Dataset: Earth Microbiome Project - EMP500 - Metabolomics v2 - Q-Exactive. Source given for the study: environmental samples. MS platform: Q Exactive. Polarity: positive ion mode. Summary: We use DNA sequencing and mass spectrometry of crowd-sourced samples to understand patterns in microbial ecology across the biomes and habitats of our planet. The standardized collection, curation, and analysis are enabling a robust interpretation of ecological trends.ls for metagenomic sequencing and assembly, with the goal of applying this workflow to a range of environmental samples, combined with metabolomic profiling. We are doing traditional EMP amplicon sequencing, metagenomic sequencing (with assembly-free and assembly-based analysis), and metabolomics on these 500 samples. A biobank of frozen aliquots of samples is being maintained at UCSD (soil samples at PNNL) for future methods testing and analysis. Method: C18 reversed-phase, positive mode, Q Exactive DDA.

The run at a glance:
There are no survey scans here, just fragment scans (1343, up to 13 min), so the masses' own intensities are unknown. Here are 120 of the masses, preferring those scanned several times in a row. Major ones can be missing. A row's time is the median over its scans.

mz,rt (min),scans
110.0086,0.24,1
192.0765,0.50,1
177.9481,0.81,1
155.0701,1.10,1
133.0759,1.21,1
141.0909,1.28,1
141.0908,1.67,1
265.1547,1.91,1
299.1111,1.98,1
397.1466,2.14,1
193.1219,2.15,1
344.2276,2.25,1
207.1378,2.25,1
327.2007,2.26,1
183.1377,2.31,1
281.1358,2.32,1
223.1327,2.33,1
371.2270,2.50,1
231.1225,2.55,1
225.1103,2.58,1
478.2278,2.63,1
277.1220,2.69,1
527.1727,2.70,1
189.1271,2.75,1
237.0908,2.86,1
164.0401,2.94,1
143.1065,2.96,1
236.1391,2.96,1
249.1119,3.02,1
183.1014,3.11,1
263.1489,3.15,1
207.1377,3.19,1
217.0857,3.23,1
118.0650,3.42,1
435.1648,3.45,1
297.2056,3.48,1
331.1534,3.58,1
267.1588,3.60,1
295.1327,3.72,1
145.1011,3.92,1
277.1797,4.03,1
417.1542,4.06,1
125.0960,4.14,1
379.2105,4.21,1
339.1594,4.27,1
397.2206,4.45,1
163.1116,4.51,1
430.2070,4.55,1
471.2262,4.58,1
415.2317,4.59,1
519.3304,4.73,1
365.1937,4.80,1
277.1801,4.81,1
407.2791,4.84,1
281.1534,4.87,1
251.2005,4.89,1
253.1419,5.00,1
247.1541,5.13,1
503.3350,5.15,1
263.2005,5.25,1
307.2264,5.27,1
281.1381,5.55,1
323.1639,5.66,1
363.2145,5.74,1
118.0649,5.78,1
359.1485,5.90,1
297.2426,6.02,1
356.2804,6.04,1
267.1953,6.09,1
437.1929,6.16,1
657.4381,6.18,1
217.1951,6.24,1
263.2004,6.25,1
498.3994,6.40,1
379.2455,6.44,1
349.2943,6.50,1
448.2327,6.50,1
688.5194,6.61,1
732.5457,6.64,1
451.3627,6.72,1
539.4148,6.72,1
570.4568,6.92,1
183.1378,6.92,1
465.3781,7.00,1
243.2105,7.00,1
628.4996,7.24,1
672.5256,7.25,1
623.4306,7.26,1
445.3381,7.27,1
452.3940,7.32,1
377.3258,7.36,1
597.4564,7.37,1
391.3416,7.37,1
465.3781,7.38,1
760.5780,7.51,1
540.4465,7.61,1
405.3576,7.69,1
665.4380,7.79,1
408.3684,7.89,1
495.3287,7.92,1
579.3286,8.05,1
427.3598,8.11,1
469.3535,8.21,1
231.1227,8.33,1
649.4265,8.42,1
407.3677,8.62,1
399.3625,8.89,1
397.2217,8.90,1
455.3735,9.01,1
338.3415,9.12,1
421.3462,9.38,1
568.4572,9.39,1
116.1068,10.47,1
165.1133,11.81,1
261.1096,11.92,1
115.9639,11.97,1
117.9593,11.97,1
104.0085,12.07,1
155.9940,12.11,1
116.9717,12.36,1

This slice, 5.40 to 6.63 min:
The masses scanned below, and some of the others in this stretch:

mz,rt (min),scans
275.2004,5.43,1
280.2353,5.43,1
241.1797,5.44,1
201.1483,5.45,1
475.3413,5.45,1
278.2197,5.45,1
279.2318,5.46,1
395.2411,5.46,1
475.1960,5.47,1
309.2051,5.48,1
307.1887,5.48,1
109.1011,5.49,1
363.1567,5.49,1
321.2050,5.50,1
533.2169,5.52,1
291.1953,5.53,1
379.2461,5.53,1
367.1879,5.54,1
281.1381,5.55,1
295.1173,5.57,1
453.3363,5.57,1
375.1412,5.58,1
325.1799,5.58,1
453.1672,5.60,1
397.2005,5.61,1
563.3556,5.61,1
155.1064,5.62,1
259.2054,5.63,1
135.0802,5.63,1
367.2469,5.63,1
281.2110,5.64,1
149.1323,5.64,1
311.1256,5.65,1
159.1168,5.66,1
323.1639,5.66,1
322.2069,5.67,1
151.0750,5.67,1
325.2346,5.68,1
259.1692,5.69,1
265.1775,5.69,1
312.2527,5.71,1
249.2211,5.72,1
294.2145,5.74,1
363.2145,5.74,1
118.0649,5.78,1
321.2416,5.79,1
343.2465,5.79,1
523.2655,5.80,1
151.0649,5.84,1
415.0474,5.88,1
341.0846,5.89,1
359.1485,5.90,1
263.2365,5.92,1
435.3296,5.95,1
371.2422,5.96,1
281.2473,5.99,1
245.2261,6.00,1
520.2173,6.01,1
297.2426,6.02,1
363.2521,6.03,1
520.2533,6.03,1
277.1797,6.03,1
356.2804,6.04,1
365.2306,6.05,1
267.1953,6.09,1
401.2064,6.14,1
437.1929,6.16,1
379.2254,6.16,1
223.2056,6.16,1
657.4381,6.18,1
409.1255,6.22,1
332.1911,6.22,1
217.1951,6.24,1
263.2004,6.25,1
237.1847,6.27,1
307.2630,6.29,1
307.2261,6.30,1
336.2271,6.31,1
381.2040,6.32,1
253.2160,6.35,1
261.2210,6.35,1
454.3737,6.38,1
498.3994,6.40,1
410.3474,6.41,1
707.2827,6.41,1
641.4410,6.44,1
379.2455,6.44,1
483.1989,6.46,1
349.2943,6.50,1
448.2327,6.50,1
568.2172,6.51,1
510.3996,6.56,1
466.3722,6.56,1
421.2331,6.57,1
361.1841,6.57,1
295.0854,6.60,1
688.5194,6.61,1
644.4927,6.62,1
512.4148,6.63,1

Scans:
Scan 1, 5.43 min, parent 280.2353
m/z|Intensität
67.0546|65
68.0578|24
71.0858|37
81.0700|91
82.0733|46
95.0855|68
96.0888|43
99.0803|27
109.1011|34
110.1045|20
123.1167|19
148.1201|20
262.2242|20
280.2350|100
The ion is C18H31O2+. Estimated probability 0.98. Class: Fatty Acyls. What was isolated is the M+1 isotope of that ion.

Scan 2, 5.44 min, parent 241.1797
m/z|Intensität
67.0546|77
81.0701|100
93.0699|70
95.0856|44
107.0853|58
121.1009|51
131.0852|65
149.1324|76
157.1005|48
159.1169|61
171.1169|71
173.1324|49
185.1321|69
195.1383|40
Tentatively the lipid FA 12:2;O ethyl ester (C14H24O3, [M+H]+). Estimated probability 0.56.
Annotated peaks: m/z 67.0546 C5H7+ | m/z 81.0701 C6H9+ | m/z 93.0699 C7H9+ | m/z 95.0856 C7H11+ | m/z 107.0853 C8H11+ | m/z 131.0852 C10H11+ | m/z 149.1324 C11H17+ (C3H8O3 lost) | m/z 157.1005 C12H13+ | m/z 159.1169 C12H15+ | m/z 171.1169 C13H15+ | m/z 173.1324 C13H17+ | m/z 195.1383 C12H19O2+ (C2H6O lost)

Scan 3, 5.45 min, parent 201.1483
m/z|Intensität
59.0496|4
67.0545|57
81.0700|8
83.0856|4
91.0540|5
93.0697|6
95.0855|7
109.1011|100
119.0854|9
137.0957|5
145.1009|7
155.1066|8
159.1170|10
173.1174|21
Ion C11H21O3+, likely [M+H]+ of C11H20O3; structure open. Estimated probability 0.97.
Annotated peaks: m/z 59.0496 C3H7O+ | m/z 67.0545 C5H7+ | m/z 81.0700 C6H9+ | m/z 83.0856 C6H11+ | m/z 91.0540 C7H7+ | m/z 93.0697 C7H9+ | m/z 95.0855 C7H11+ | m/z 109.1011 C8H13+ (C3H8O3 lost) | m/z 119.0854 C9H11+ | m/z 137.0957 C9H13O+ | m/z 155.1066 C9H15O2+ (C2H6O lost) | m/z 173.1174 C9H17O3+ (C2H4 lost)
Ranked candidates for C11H20O3 [M+H]+: Ethyl 9-oxononanoate, CCOC(=O)CCCCCCCC=O (10%) | something else (90%)

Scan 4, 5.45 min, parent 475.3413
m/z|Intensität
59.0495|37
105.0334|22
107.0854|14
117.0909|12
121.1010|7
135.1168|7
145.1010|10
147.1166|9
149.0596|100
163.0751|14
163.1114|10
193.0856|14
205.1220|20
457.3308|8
Tentative composition C29H47O5+. Estimated probability 0.76.
Annotated peaks: m/z 59.0495 C3H7O+ | m/z 105.0334 C7H5O+ | m/z 107.0854 C8H11+ | m/z 117.0909 C6H13O2+ | m/z 135.1168 C10H15+ | m/z 145.1010 C11H13+ | m/z 147.1166 C11H15+ | m/z 149.0596 C9H9O2+ | m/z 163.0751 C10H11O2+ | m/z 163.1114 C11H15O+ | m/z 193.0856 C11H13O3+ | m/z 205.1220 C13H17O2+ | m/z 457.3308 C29H45O4+ (H2O lost)

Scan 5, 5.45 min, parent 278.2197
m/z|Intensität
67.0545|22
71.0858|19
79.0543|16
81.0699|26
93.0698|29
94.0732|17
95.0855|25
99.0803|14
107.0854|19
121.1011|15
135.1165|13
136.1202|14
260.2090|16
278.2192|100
Tentatively the lipid FA 18:3;O (C18H30O3, [M+H-H2O]+). What was isolated is the M+1 isotope of that ion. Estimated probability 0.65.

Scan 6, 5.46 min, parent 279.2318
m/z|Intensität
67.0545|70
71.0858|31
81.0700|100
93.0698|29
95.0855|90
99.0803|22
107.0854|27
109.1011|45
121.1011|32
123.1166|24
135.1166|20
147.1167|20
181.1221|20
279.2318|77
The ion is C18H31O2+. Estimated probability 1.00. Class: Fatty Acyls.
Annotated peaks: m/z 67.0545 C5H7+ | m/z 71.0858 C5H11+ | m/z 81.0700 C6H9+ | m/z 93.0698 C7H9+ | m/z 95.0855 C7H11+ | m/z 99.0803 C6H11O+ | m/z 107.0854 C8H11+ | m/z 109.1011 C8H13+ | m/z 123.1166 C9H15+ | m/z 135.1166 C10H15+ | m/z 147.1167 C11H15+ | m/z 181.1221 C11H17O2+ (C7H14 lost) | m/z 279.2318 C18H31O2+ (precursor)

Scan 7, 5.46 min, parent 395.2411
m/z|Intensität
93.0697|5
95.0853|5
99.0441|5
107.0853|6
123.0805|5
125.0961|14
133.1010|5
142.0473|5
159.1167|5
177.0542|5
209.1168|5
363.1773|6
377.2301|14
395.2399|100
Mass differences fit H2O to 377.2301. Fragments with one fitting formula: 159.1167 C12H15+, 133.1010 C10H13+, 125.0961 C8H13O+, 123.0805 C8H11O+, 107.0853 C8H11+, 99.0441 C5H7O2+, 95.0853 C7H11+, 93.0697 C7H9+. Ranked ion formulas (unconfirmed): C20H36NaO6+, score 0.23. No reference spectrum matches.

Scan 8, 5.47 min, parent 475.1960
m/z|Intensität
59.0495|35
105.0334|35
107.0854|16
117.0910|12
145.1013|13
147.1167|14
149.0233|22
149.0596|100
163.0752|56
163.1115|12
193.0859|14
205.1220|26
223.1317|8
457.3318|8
Ion C25H31O9+, likely [M+H]+ of C25H30O9; structure open. Estimated probability 0.74.
Annotated peaks: m/z 59.0495 C3H7O+ | m/z 105.0334 C7H5O+ | m/z 107.0854 C8H11+ | m/z 117.0910 C6H13O2+ | m/z 145.1013 C11H13+ | m/z 147.1167 C11H15+ | m/z 149.0233 C8H5O3+ | m/z 149.0596 C9H9O2+ | m/z 163.0752 C10H11O2+ | m/z 163.1115 C11H15O+ | m/z 193.0859 C11H13O3+ | m/z 205.1220 C13H17O2+
Ranked candidates for C25H30O9 [M+H]+: O=C(OCCOCCOCCOCCOCCOC(=O)c1ccccc1)C(=O)c1ccccc1 (16%) | something else (84%)

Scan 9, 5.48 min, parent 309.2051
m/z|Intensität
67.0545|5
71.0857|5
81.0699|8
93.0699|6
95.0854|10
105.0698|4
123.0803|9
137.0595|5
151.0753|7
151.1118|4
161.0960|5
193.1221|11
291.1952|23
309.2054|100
Tentatively the lipid FA 18:4;O2 (C18H28O4, [M+H]+). Estimated probability 0.57.
Annotated peaks: m/z 67.0545 C5H7+ | m/z 71.0857 C5H11+ | m/z 81.0699 C6H9+ | m/z 93.0699 C7H9+ | m/z 95.0854 C7H11+ | m/z 105.0698 C8H9+ | m/z 123.0803 C8H11O+ | m/z 137.0595 C8H9O2+ | m/z 151.0753 C9H11O2+ | m/z 151.1118 C10H15O+ | m/z 161.0960 C11H13O+ | m/z 193.1221 C12H17O2+ | m/z 291.1952 C18H27O3+ (H2O lost) | m/z 309.2054 C18H29O4+ (precursor)

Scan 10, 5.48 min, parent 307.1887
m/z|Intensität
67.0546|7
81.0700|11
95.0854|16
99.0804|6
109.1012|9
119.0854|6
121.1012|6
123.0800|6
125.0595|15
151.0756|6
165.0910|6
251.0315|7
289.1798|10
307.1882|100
Fragments with one fitting formula: 165.0910 C10H13O2+, 151.0756 C9H11O2+, 125.0595 C7H9O2+, 123.0800 C8H11O+, 119.0854 C9H11+, 109.1012 C8H13+, 99.0804 C6H11O+, 95.0854 C7H11+, 81.0700 C6H9+, 67.0546 C5H7+. No confident formula. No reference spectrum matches.

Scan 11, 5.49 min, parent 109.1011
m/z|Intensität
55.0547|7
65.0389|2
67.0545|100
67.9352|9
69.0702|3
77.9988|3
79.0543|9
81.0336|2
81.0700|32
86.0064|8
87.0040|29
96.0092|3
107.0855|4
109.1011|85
The ion is C8H13+. Estimated probability 1.00.
Annotated peaks: m/z 55.0547 C4H7+ (C4H6 lost) | m/z 67.0545 C5H7+ (C3H6 lost) | m/z 79.0543 C6H7+ (C2H6 lost) | m/z 81.0700 C6H9+ (C2H4 lost) | m/z 109.1011 C8H13+ (precursor)

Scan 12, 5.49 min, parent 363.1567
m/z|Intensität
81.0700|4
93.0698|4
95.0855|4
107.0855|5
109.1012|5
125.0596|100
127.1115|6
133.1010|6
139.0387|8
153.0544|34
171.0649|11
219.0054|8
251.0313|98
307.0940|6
Ion C16H28O7P+, likely [M+H]+ of C16H27O7P; structure open. This scan alone may not settle the call. Estimated probability 0.71.
Annotated peaks: m/z 93.0698 C7H9+ | m/z 95.0855 C7H11+ | m/z 107.0855 C8H11+ | m/z 109.1012 C8H13+ | m/z 125.0596 C7H9O2+ | m/z 127.1115 C8H15O+ | m/z 133.1010 C10H13+ | m/z 139.0387 C7H7O3+ | m/z 153.0544 C8H9O3+ | m/z 171.0649 C8H11O4+ | m/z 219.0054 C7H8O6P+ | m/z 251.0313 C8H12O7P+ | m/z 307.0940 C12H20O7P+ (C4H8 lost)

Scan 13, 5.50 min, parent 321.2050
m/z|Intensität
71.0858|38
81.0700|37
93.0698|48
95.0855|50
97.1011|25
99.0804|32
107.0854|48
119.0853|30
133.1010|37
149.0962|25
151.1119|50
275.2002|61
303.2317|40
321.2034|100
Mass differences fit CH2O2 to 275.2002. Ranked ion formulas (unconfirmed): C19H29O4+, score 0.86. If right, neutral C19H28O4, [M+H]+. If C19H29O4+: fragment formulas: 275.2002 C18H27O2+, 151.1119 C10H15O+, 149.0962 C10H13O+, 133.1010 C10H13+, 119.0853 C9H11+, 107.0854 C8H11+, 99.0804 C6H11O+, 97.1011 C7H13+, 95.0855 C7H11+, 93.0698 C7H9+, 81.0700 C6H9+, 71.0858 C5H11+. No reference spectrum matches.

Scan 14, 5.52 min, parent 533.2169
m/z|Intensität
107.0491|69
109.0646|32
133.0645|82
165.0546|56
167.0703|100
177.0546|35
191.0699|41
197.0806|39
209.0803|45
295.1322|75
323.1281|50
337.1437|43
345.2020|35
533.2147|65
Ranked ion formulas (unconfirmed): C31H33O8+, score 0.86. If C31H33O8+: assigned ions: 337.1437 C21H21O4+, 323.1281 C20H19O4+, 295.1322 C19H19O3+, 209.0803 C11H13O4+, 197.0806 C10H13O4+, 191.0699 C11H11O3+, 177.0546 C10H9O3+, 167.0703 C9H11O3+, 165.0546 C9H9O3+, 133.0645 C9H9O+, 109.0646 C7H9O+, 107.0491 C7H7O+. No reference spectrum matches.

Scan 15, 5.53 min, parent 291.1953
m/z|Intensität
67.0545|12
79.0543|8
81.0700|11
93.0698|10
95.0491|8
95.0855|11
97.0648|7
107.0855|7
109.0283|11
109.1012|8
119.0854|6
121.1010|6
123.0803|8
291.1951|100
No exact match. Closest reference: FA 18:4 ([M+H]+ 277.2162), shifted by +13.9793 (+O -H2). Ion C18H27O3+, neutral C18H26O3. Likely change: CH2 oxidized to a carbonyl. The scaffold is a hypothesis.
Annotated peaks: m/z 67.0545 C5H7+ | m/z 79.0543 C6H7+ | m/z 81.0700 C6H9+ | m/z 93.0698 C7H9+ | m/z 95.0491 C6H7O+ | m/z 95.0855 C7H11+ | m/z 97.0648 C6H9O+ | m/z 107.0855 C8H11+ | m/z 109.0283 C6H5O2+ | m/z 109.1012 C8H13+ | m/z 119.0854 C9H11+ | m/z 123.0803 C8H11O+ | m/z 291.1951 C18H27O3+ (precursor)

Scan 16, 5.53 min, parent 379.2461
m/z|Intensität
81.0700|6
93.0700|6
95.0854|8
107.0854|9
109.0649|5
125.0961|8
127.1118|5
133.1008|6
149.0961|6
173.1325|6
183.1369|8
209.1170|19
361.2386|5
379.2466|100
Ion C22H35O5+, likely [M+H]+ of C22H34O5; structure open. Estimated probability 0.80.
Annotated peaks: m/z 81.0700 C6H9+ | m/z 93.0700 C7H9+ | m/z 95.0854 C7H11+ | m/z 107.0854 C8H11+ | m/z 109.0649 C7H9O+ | m/z 125.0961 C8H13O+ | m/z 127.1118 C8H15O+ | m/z 133.1008 C10H13+ | m/z 149.0961 C10H13O+ | m/z 173.1325 C13H17+ | m/z 183.1369 C11H19O2+ | m/z 209.1170 C12H17O3+ | m/z 379.2466 C22H35O5+ (precursor)

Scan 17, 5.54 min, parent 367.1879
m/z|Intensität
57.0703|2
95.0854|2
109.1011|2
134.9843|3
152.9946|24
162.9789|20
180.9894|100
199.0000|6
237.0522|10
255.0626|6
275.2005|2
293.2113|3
Ion C16H32O7P+, likely [M+H]+ of C16H31O7P; structure open. Estimated probability 0.93. Class: Organic phosphonic acids and derivatives.
Annotated peaks: m/z 152.9946 C3H6O5P+ | m/z 162.9789 C4H4O5P+ | m/z 180.9894 C4H6O6P+ | m/z 199.0000 C4H8O7P+ | m/z 237.0522 C8H14O6P+ | m/z 255.0626 C8H16O7P+
Ranked candidates for C16H31O7P [M+H]+: CCCCOC(=O)CC(C(=O)O)P(=O)(OCCCC)OCCCC (in silico) (7%) | CCCCOC(=O)CC(C(=O)OCCCC)P(=O)(OCC)OCC (in silico) (5%) | something else (88%)

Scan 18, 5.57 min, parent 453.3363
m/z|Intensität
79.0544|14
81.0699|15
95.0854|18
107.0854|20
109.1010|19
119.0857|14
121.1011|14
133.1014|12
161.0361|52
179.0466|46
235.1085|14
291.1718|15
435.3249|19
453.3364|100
The ion is C30H45O3+. Estimated probability 0.97.
Annotated peaks: m/z 79.0544 C6H7+ | m/z 81.0699 C6H9+ | m/z 95.0854 C7H11+ | m/z 107.0854 C8H11+ | m/z 109.1010 C8H13+ | m/z 119.0857 C9H11+ | m/z 133.1014 C10H13+ | m/z 435.3249 C30H43O2+ (H2O lost) | m/z 453.3364 C30H45O3+ (precursor)

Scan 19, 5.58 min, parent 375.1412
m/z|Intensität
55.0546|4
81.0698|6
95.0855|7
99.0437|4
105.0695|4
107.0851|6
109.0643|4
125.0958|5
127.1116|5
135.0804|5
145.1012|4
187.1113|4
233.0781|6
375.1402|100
Tentative composition C18H24NaO7+. Estimated probability 0.62.
Annotated peaks: m/z 55.0546 C4H7+ | m/z 81.0698 C6H9+ | m/z 95.0855 C7H11+ | m/z 99.0437 C5H7O2+ | m/z 105.0695 C8H9+ | m/z 107.0851 C8H11+ | m/z 109.0643 C7H9O+ | m/z 125.0958 C8H13O+ | m/z 127.1116 C8H15O+ | m/z 135.0804 C9H11O+ | m/z 145.1012 C11H13+ | m/z 187.1113 C13H15O+ | m/z 233.0781 C11H14NaO4+ | m/z 375.1402 C18H24NaO7+ (precursor)

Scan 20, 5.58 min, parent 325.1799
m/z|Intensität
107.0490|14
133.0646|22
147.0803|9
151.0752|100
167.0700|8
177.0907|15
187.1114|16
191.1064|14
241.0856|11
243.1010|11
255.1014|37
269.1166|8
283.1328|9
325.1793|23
Ion C21H25O3+, likely [M+H]+ of C21H24O3; structure open. Estimated probability 0.71.
Annotated peaks: m/z 107.0490 C7H7O+ | m/z 133.0646 C9H9O+ | m/z 147.0803 C10H11O+ | m/z 151.0752 C9H11O2+ | m/z 167.0700 C9H11O3+ | m/z 177.0907 C11H13O2+ | m/z 187.1114 C13H15O+ | m/z 191.1064 C12H15O2+ | m/z 241.0856 C15H13O3+ (C6H12 lost) | m/z 243.1010 C15H15O3+ (C6H10 lost) | m/z 255.1014 C16H15O3+ (C5H10 lost) | m/z 269.1166 C17H17O3+ (C4H8 lost) | m/z 283.1328 C18H19O3+ (C3H6 lost) | m/z 325.1793 C21H25O3+ (precursor)

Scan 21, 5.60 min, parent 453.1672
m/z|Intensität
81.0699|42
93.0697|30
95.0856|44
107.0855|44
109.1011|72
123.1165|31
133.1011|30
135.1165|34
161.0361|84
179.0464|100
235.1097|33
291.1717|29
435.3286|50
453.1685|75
Ion C24H30KO6+, likely [M+K]+ of C24H30O6; structure open. Estimated probability 0.73.
Annotated peaks: m/z 81.0699 C6H9+ | m/z 93.0697 C7H9+ | m/z 95.0856 C7H11+ | m/z 107.0855 C8H11+ | m/z 109.1011 C8H13+ | m/z 123.1165 C9H15+ | m/z 133.1011 C10H13+ | m/z 135.1165 C10H15+ | m/z 161.0361 C8H10KO+ | m/z 179.0464 C8H12KO2+ | m/z 235.1097 C12H20KO2+ | m/z 453.1685 C24H30KO6+ (precursor)

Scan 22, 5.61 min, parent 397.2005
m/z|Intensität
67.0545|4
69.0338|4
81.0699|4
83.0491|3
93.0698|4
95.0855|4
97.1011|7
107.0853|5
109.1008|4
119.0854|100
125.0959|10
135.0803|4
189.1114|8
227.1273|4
The ion is C24H29O5+. This scan alone may not settle the call. Estimated probability 0.94.
Annotated peaks: m/z 67.0545 C5H7+ | m/z 69.0338 C4H5O+ | m/z 81.0699 C6H9+ | m/z 97.1011 C7H13+ | m/z 107.0853 C8H11+ | m/z 119.0854 C9H11+ | m/z 125.0959 C8H13O+ | m/z 189.1114 C9H17O4+ | m/z 227.1273 C12H19O4+

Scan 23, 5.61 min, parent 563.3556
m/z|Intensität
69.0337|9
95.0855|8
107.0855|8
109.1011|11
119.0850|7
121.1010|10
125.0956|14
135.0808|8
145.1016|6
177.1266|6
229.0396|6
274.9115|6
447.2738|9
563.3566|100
Ion C30H52NaO8+, likely [M+Na]+ of C30H52O8; structure open. This scan alone may not settle the call. Estimated probability 0.75.
Annotated peaks: m/z 69.0337 C4H5O+ | m/z 95.0855 C7H11+ | m/z 107.0855 C8H11+ | m/z 109.1011 C8H13+ | m/z 119.0850 C9H11+ | m/z 125.0956 C8H13O+ | m/z 135.0808 C9H11O+ | m/z 145.1016 C11H13+ | m/z 177.1266 C12H17O+ | m/z 563.3566 C30H52NaO8+ (precursor)

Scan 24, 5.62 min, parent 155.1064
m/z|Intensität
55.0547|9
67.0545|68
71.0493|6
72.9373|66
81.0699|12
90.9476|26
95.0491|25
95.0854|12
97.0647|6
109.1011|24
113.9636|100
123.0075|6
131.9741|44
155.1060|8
Ion C9H15O2+, likely [M+H]+ of C9H14O2; structure open. Some main peaks are unassigned, so the spectrum may be mixed.

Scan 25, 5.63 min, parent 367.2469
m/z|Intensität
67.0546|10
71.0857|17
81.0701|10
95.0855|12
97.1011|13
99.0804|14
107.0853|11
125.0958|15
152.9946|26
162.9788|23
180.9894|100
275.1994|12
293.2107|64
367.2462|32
Tentative composition C21H35O5+. This ion alone may not settle the call. Estimated probability 0.86.
Annotated peaks: m/z 67.0546 C5H7+ | m/z 71.0857 C5H11+ | m/z 81.0701 C6H9+ | m/z 95.0855 C7H11+ | m/z 97.1011 C7H13+ | m/z 99.0804 C6H11O+ | m/z 107.0853 C8H11+ | m/z 125.0958 C8H13O+ | m/z 275.1994 C18H27O2+ (C3H8O3 lost) | m/z 293.2107 C18H29O3+ (C3H6O2 lost) | m/z 367.2462 C21H35O5+ (precursor)

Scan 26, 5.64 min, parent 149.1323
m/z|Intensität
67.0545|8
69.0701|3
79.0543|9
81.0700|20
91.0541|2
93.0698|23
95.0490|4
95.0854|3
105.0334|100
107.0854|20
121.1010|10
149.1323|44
The ion is C11H17+.

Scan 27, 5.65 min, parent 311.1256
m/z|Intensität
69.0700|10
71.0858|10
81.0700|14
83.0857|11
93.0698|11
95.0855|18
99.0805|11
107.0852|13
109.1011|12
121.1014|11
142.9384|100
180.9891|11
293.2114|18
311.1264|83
Fragments with one fitting formula: 109.1011 C8H13+, 107.0852 C8H11+, 99.0805 C6H11O+, 95.0855 C7H11+, 93.0698 C7H9+, 83.0857 C6H11+, 81.0700 C6H9+, 71.0858 C5H11+, 69.0700 C5H9+. No confident formula. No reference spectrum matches.

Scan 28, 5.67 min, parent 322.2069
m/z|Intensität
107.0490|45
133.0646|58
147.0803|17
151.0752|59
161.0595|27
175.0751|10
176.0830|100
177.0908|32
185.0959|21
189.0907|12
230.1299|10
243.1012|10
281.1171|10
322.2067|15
Fragments with one fitting formula: 107.0490 C7H7O+. No confident formula. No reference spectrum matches.

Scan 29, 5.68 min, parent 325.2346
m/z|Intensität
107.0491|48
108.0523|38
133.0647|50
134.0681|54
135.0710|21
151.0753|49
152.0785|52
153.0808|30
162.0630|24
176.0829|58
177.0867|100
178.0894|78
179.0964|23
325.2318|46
Tentative composition C17H34NaO4+. This ion alone may not settle the call. Some main peaks are unassigned, so the spectrum may be mixed.

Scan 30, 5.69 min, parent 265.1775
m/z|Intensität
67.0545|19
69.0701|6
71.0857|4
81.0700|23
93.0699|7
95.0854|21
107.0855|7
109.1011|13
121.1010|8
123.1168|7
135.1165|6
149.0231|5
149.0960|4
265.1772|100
Tentative composition C14H26NaO3+. This ion alone may not settle the call. Estimated probability 0.54.
Annotated peaks: m/z 67.0545 C5H7+ | m/z 69.0701 C5H9+ | m/z 71.0857 C5H11+ | m/z 81.0700 C6H9+ | m/z 93.0699 C7H9+ | m/z 95.0854 C7H11+ | m/z 107.0855 C8H11+ | m/z 109.1011 C8H13+ | m/z 123.1168 C9H15+ | m/z 135.1165 C10H15+ | m/z 265.1772 C14H26NaO3+ (precursor)

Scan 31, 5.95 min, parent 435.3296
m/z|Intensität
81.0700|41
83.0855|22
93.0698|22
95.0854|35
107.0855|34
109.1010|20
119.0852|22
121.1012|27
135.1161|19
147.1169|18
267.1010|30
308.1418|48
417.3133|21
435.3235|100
Fragments with one fitting formula: 147.1169 C11H15+, 119.0852 C9H11+, 109.1010 C8H13+, 107.0855 C8H11+, 95.0854 C7H11+, 93.0698 C7H9+, 83.0855 C6H11+, 81.0700 C6H9+. No confident formula. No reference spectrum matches.

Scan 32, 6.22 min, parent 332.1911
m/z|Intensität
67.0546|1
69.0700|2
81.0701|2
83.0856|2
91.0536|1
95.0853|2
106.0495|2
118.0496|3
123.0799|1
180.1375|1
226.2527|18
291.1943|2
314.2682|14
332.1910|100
Tentative composition C18H28NaO4+. What was isolated is the M+1 isotope of that ion.

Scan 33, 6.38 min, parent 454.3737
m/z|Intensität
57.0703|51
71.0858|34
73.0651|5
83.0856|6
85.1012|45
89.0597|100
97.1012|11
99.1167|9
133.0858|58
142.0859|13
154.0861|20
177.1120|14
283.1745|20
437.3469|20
The ion is C23H52NO7+. Estimated probability 1.00. Class: Organooxygen compounds.
Annotated peaks: m/z 57.0703 C4H9+ | m/z 71.0858 C5H11+ | m/z 73.0651 C4H9O+ | m/z 83.0856 C6H11+ | m/z 85.1012 C6H13+ | m/z 89.0597 C4H9O2+ | m/z 97.1012 C7H13+ | m/z 99.1167 C7H15+ | m/z 133.0858 C6H13O3+ | m/z 154.0861 C8H12NO2+ | m/z 177.1120 C8H17O4+ | m/z 283.1745 C12H27O7+ | m/z 437.3469 C23H49O7+ (NH3 lost)

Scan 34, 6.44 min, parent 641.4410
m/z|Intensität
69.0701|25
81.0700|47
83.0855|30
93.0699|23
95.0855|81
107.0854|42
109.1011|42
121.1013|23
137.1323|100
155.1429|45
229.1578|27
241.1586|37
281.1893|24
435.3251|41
Tentative composition C39H61O7+. This ion alone may not settle the call. Estimated probability 0.79.
Annotated peaks: m/z 69.0701 C5H9+ | m/z 81.0700 C6H9+ | m/z 83.0855 C6H11+ | m/z 93.0699 C7H9+ | m/z 95.0855 C7H11+ | m/z 107.0854 C8H11+ | m/z 109.1011 C8H13+ | m/z 137.1323 C10H17+ | m/z 155.1429 C10H19O+ | m/z 229.1578 C16H21O+ | m/z 241.1586 C17H21O+ | m/z 281.1893 C20H25O+ | m/z 435.3251 C30H43O2+

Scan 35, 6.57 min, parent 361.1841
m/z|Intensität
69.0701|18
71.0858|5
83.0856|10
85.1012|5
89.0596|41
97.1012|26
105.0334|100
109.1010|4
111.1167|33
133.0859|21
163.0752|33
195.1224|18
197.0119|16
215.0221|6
Fragments with one fitting formula: 133.0859 C6H13O3+, 111.1167 C8H15+, 97.1012 C7H13+, 89.0596 C4H9O2+, 85.1012 C6H13+, 83.0856 C6H11+, 71.0858 C5H11+, 69.0701 C5H9+. No confident formula. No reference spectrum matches.

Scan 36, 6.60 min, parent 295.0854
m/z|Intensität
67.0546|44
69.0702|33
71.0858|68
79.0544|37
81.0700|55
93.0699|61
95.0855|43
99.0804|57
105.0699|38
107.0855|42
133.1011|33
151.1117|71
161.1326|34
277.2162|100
Fragments with one fitting formula: 151.1117 C10H15O+, 133.1011 C10H13+, 107.0855 C8H11+, 105.0699 C8H9+, 99.0804 C6H11O+, 95.0855 C7H11+, 93.0699 C7H9+, 81.0700 C6H9+, 79.0544 C6H7+, 71.0858 C5H11+, 69.0702 C5H9+, 67.0546 C5H7+. No confident formula. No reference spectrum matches.

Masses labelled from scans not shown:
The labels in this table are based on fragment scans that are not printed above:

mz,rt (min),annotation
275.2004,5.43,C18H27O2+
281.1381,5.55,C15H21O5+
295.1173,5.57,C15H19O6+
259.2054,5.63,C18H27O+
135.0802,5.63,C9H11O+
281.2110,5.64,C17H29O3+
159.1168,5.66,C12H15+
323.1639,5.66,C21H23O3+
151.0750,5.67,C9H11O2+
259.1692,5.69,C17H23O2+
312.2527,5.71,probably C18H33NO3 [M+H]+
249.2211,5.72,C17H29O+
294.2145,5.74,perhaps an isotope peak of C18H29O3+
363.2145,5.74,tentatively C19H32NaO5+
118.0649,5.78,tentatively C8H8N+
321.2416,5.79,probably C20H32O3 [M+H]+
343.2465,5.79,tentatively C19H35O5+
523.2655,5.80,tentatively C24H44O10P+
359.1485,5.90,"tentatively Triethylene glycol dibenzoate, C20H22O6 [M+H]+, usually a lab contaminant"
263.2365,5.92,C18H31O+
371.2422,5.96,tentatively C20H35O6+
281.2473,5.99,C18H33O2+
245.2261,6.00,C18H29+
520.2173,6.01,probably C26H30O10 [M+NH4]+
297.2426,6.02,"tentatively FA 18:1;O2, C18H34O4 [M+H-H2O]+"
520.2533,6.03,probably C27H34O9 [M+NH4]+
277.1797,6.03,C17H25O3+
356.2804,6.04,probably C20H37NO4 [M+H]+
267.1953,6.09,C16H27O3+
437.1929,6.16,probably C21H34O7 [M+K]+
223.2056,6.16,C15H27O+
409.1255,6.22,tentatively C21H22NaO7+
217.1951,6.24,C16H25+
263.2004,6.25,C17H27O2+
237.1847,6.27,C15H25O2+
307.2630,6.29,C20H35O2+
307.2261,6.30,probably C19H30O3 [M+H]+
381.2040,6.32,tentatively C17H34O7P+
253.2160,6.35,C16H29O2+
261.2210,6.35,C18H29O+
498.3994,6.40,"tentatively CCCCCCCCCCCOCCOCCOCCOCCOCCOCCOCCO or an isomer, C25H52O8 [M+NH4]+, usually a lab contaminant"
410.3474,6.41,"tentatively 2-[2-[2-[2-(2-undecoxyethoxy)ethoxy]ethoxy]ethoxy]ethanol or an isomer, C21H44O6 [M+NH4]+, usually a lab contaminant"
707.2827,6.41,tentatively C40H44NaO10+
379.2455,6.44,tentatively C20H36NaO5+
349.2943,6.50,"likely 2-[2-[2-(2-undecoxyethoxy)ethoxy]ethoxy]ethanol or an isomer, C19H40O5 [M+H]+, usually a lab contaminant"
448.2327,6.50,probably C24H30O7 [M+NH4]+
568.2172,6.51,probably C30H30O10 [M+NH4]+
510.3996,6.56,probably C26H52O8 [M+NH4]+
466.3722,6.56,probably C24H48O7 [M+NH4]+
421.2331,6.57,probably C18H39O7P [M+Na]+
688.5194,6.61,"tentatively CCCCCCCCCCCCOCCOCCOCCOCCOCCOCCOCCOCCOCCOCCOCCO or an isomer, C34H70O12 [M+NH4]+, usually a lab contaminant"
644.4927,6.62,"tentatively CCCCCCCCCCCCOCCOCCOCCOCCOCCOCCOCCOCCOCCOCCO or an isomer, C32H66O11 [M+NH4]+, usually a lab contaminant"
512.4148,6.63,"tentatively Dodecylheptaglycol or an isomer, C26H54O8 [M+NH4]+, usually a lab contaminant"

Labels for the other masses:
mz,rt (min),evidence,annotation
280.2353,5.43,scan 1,perhaps an isotope peak of C18H31O2+
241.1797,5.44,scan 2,"tentatively FA 12:2;O ethyl ester, C14H24O3 [M+H]+"
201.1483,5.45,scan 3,probably C11H20O3 [M+H]+
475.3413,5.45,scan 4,tentatively C29H47O5+
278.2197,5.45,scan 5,perhaps an isotope peak of C18H29O2+
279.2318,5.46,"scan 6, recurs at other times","C18H31O2+ (perhaps background, or a peak's tail)"
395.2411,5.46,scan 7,no label
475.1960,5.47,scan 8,probably C25H30O9 [M+H]+
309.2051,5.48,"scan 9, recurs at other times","tentatively FA 18:4;O2, C18H28O4 [M+H]+ (perhaps background, or a peak's tail)"
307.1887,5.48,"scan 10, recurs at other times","no label (perhaps background, or a peak's tail)"
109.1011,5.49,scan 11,C8H13+
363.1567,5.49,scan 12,probably C16H27O7P [M+H]+
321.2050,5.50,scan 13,no label
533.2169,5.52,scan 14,no label
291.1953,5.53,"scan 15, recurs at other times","probably C18H26O3 [M+H]+ (perhaps background, or a peak's tail)"
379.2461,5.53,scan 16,probably C22H34O5 [M+H]+
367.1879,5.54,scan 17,probably C16H31O7P [M+H]+
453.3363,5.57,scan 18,C30H45O3+
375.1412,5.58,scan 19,tentatively C18H24NaO7+
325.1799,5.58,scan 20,probably C21H24O3 [M+H]+
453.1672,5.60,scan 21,probably C24H30O6 [M+K]+
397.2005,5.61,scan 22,probably C24H29O5+
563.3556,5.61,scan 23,probably C30H52O8 [M+Na]+
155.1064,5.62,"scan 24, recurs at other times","probably C9H14O2 [M+H]+ (the spectrum may be mixed) (perhaps background, or a peak's tail)"
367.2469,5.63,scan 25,tentatively C21H35O5+
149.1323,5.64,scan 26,probably C11H17+
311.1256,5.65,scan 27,no label
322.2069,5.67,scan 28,no label
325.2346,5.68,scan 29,tentatively C17H34NaO4+ (the spectrum may be mixed)
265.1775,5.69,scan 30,tentatively C14H26NaO3+
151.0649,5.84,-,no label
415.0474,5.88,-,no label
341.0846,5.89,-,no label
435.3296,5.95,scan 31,no label
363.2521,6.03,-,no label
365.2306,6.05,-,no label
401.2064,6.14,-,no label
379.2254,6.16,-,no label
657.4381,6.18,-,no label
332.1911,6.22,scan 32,perhaps an isotope peak of C18H28NaO4+
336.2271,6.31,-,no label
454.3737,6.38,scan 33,C23H52NO7+
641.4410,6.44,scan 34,tentatively C39H61O7+
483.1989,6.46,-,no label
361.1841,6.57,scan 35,no label
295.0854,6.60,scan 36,no label